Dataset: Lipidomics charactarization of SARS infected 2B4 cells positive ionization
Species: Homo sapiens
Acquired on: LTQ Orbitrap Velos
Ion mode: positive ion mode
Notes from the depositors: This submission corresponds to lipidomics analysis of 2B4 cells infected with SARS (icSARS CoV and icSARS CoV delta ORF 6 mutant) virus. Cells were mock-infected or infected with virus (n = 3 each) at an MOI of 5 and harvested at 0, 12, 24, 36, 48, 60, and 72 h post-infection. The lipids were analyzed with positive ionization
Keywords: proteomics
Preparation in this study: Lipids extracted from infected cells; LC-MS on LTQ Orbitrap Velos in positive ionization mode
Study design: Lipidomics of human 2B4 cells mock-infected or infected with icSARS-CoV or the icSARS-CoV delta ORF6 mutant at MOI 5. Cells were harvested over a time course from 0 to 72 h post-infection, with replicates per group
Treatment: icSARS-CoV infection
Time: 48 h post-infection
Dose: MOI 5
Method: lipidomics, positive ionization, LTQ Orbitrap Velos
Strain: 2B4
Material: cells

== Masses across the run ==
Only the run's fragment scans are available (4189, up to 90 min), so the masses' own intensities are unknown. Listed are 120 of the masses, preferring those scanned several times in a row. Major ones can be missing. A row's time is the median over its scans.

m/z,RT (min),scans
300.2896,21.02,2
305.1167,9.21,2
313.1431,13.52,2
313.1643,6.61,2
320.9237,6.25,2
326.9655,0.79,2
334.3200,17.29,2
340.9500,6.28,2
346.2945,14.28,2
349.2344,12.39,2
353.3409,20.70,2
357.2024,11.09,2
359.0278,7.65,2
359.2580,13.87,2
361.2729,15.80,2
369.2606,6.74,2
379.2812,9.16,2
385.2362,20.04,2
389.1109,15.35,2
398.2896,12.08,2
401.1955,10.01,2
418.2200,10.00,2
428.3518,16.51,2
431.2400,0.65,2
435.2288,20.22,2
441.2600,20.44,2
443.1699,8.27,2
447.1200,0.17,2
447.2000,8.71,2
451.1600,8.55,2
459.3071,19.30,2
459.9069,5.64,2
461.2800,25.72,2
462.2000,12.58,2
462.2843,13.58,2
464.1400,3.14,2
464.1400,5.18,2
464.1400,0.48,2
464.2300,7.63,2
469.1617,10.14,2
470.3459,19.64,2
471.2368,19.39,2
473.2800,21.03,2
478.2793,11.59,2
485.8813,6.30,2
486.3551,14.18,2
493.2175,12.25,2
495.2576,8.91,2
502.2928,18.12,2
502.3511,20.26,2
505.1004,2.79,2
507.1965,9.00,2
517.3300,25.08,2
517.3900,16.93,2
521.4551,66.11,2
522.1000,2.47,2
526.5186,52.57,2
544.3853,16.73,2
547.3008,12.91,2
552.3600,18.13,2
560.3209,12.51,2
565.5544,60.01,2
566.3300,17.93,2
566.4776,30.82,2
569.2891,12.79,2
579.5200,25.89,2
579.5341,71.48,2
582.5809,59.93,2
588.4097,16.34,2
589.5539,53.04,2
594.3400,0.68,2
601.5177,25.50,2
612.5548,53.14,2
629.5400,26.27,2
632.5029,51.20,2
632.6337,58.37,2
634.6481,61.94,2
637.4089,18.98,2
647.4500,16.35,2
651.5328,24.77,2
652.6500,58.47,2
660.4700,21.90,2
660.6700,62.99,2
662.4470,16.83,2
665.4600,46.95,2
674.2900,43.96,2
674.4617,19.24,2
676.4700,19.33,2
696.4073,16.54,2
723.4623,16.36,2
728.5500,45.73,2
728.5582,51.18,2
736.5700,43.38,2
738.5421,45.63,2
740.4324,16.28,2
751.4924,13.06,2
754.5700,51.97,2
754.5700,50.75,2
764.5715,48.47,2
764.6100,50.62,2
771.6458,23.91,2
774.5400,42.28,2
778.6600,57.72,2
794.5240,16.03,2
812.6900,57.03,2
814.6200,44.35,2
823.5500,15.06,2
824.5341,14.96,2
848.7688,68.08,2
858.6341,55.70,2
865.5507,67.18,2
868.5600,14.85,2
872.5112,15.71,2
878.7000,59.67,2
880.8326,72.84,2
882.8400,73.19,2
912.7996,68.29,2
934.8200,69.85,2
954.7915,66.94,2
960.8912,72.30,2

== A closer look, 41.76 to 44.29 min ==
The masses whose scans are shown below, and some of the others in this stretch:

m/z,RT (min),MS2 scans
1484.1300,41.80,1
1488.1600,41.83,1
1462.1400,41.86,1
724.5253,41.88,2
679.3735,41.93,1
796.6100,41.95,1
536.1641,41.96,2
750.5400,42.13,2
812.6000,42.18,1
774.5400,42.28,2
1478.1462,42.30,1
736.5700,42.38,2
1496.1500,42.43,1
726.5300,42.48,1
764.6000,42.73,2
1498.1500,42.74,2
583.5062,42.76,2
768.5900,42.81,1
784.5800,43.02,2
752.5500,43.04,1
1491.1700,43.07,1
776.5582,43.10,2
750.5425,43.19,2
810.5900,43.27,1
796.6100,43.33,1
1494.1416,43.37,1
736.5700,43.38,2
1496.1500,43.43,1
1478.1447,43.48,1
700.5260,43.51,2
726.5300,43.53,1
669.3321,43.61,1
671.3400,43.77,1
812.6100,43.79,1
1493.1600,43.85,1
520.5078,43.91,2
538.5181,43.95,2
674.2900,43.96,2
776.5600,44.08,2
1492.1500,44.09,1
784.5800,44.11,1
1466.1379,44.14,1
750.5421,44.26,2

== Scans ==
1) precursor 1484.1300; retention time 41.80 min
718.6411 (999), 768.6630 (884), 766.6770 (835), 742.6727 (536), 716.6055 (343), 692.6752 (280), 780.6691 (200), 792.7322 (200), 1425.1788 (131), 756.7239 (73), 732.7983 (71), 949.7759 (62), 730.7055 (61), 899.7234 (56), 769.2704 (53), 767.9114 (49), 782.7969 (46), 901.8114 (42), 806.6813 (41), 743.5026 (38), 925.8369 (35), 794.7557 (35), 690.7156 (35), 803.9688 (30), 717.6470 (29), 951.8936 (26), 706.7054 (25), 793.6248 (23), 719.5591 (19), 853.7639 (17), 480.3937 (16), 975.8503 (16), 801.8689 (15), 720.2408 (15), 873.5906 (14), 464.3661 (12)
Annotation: Tentative composition C84H161N2O14P2+. This ion alone may not settle the call. Much of the strong signal is not assigned to this ion.

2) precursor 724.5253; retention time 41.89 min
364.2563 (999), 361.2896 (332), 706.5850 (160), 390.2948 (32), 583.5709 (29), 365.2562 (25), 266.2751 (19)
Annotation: Tentative composition C41H75NO7P+. Much of the strong signal is not assigned to this ion.

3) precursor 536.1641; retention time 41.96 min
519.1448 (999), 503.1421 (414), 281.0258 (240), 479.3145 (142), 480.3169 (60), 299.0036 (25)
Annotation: Reads as siloxane background ion. A better scan would help confirm this.

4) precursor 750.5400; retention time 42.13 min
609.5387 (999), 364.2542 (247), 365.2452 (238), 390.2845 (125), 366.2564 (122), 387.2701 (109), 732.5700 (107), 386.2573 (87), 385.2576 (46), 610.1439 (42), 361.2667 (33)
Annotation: Tentative composition C43H77NO7P+. A better scan would help confirm this.
Fragment ions: 365.2452 C18H38O5P+; 387.2701 C28H35O+; 609.5387 C38H74O3P+

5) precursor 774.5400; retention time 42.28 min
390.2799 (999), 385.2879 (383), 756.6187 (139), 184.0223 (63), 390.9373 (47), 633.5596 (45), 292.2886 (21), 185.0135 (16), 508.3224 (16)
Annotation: Composition C45H77NO7P+; not identified further. Class: Glycerophospholipids. A better scan would help confirm this.
Fragment ions: 390.2799 C27H36NO+; 633.5596 C44H73O2+

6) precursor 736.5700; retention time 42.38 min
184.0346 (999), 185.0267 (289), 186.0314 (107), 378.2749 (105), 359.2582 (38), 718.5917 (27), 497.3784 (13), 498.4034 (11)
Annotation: Formula candidates: C41H79NNaO8+ 0.10.

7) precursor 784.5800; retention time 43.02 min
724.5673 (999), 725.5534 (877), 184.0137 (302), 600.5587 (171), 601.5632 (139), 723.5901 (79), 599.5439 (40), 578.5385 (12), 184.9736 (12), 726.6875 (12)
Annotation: A weak lead: PC 36:3, C44H82NO8P, [M+H]+. A better scan would help confirm this.
Fragment ions: 600.5587 C36H74NO5+; 724.5673 C42H79NO6P+ (C2H4O2 lost)

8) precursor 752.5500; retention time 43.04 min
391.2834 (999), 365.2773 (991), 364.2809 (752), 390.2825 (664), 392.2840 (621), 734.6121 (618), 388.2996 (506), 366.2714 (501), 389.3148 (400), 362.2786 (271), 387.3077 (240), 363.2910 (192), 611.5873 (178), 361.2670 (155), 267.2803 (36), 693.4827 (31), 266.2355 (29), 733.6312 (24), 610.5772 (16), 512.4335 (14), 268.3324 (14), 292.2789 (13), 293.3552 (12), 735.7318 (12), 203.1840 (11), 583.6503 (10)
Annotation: Tentative composition C43H77NO7P+. What was isolated is the M+2 isotope of that ion.

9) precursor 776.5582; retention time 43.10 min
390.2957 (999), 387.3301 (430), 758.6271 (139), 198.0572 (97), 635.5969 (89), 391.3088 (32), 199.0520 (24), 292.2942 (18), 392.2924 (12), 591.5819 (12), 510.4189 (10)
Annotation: Composition C45H79NO7P+; not identified further. A better scan would help confirm this.

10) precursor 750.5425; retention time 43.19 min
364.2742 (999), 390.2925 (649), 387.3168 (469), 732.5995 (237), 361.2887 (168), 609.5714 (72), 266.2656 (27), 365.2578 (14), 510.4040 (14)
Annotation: Tentative composition C43H77NO7P+. A better scan would help confirm this.
Fragment ions: 361.2887 C27H37+

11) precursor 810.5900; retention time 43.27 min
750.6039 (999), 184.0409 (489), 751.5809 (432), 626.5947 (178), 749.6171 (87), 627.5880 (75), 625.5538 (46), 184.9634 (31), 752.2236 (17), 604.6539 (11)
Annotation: Tentative composition C44H84NNaO8P+. What was isolated is the M+2 isotope of that ion.

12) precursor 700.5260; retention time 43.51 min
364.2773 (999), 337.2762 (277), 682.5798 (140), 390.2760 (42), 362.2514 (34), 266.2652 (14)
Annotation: Tentative composition C39H75NO7P+. Class: Glycerophospholipids.
Fragment ions: 337.2762 C24H35N+•; 390.2760 C20H41NO4P+

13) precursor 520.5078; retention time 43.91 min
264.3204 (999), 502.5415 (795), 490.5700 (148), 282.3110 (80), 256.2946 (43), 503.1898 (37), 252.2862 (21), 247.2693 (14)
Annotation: Composition C34H66NO2+; not identified further. A better scan would help confirm this. Much of the strong signal is not assigned to this ion.

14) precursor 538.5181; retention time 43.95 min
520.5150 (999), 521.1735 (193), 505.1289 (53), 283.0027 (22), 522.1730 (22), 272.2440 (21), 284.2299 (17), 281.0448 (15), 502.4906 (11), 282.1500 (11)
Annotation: Tentative composition C34H68NO3+.

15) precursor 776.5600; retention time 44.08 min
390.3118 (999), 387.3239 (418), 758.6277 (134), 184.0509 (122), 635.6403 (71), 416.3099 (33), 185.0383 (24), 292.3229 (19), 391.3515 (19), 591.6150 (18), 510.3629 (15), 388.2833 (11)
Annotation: Composition C45H79NO7P+; not identified further. Class: Glycerophospholipids. A better scan would help confirm this.
Fragment ions: 184.0509 C12H8O2+•; 387.3239 C26H43O2+; 390.3118 C21H45NO3P+

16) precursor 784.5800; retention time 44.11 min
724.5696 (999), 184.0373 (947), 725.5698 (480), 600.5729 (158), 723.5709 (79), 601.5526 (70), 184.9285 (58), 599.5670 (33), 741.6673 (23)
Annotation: Tentative composition C44H83NO8P+. A better scan would help confirm this.
Fragment ions: 184.0373 C4H11NO5P+; 600.5729 C40H74NO2+; 601.5526 C40H73O3+; 723.5709 C43H80O6P+ (CH3NO2 lost); 725.5698 C42H80NO6P+•

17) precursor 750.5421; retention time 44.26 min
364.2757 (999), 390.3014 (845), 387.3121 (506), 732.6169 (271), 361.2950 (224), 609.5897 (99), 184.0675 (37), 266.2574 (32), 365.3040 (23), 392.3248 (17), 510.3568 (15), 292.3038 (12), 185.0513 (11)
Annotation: Tentative composition C43H77NO7P+. A better scan would help confirm this.
Fragment ions: 390.3014 C24H40NO3+

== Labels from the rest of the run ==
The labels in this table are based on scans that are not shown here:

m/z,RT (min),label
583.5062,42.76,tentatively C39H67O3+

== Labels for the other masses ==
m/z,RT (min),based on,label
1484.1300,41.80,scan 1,tentatively C84H161N2O14P2+ (the spectrum may be mixed)
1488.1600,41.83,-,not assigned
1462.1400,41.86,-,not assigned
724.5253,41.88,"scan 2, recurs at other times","tentatively C41H75NO7P+ (the spectrum may be mixed) (perhaps background, or a peak's tail)"
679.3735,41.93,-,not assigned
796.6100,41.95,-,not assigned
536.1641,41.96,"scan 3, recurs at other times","probably a siloxane background ion (perhaps background, or a peak's tail)"
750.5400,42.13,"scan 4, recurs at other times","tentatively C43H77NO7P+ (perhaps background, or a peak's tail)"
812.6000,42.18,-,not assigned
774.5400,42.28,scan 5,probably C45H77NO7P+
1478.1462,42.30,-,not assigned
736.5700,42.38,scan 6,not assigned
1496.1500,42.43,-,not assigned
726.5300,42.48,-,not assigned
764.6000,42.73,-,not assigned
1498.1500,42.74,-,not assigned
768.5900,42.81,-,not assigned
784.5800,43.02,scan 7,"tentatively PC 36:3, C44H82NO8P [M+H]+"
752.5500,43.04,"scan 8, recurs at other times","perhaps an isotope peak of C43H77NO7P+ (perhaps background, or a peak's tail)"
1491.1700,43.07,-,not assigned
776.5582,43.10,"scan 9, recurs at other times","probably C45H79NO7P+ (perhaps background, or a peak's tail)"
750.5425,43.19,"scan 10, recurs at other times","tentatively C43H77NO7P+ (perhaps background, or a peak's tail)"
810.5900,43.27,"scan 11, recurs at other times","perhaps an isotope peak of C44H84NNaO8P+ (perhaps background, or a peak's tail)"
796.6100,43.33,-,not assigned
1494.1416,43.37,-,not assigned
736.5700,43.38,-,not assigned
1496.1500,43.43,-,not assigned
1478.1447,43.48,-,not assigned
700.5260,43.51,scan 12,tentatively C39H75NO7P+
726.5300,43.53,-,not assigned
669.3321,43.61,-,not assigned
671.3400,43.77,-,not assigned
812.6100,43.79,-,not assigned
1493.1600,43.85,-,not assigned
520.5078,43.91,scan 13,probably C34H66NO2+ (the spectrum may be mixed)
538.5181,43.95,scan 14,tentatively C34H68NO3+
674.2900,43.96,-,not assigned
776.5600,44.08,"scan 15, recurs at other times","probably C45H79NO7P+ (perhaps background, or a peak's tail)"
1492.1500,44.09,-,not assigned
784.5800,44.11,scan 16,tentatively C44H83NO8P+
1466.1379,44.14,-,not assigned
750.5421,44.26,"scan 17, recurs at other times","tentatively C43H77NO7P+ (perhaps background, or a peak's tail)"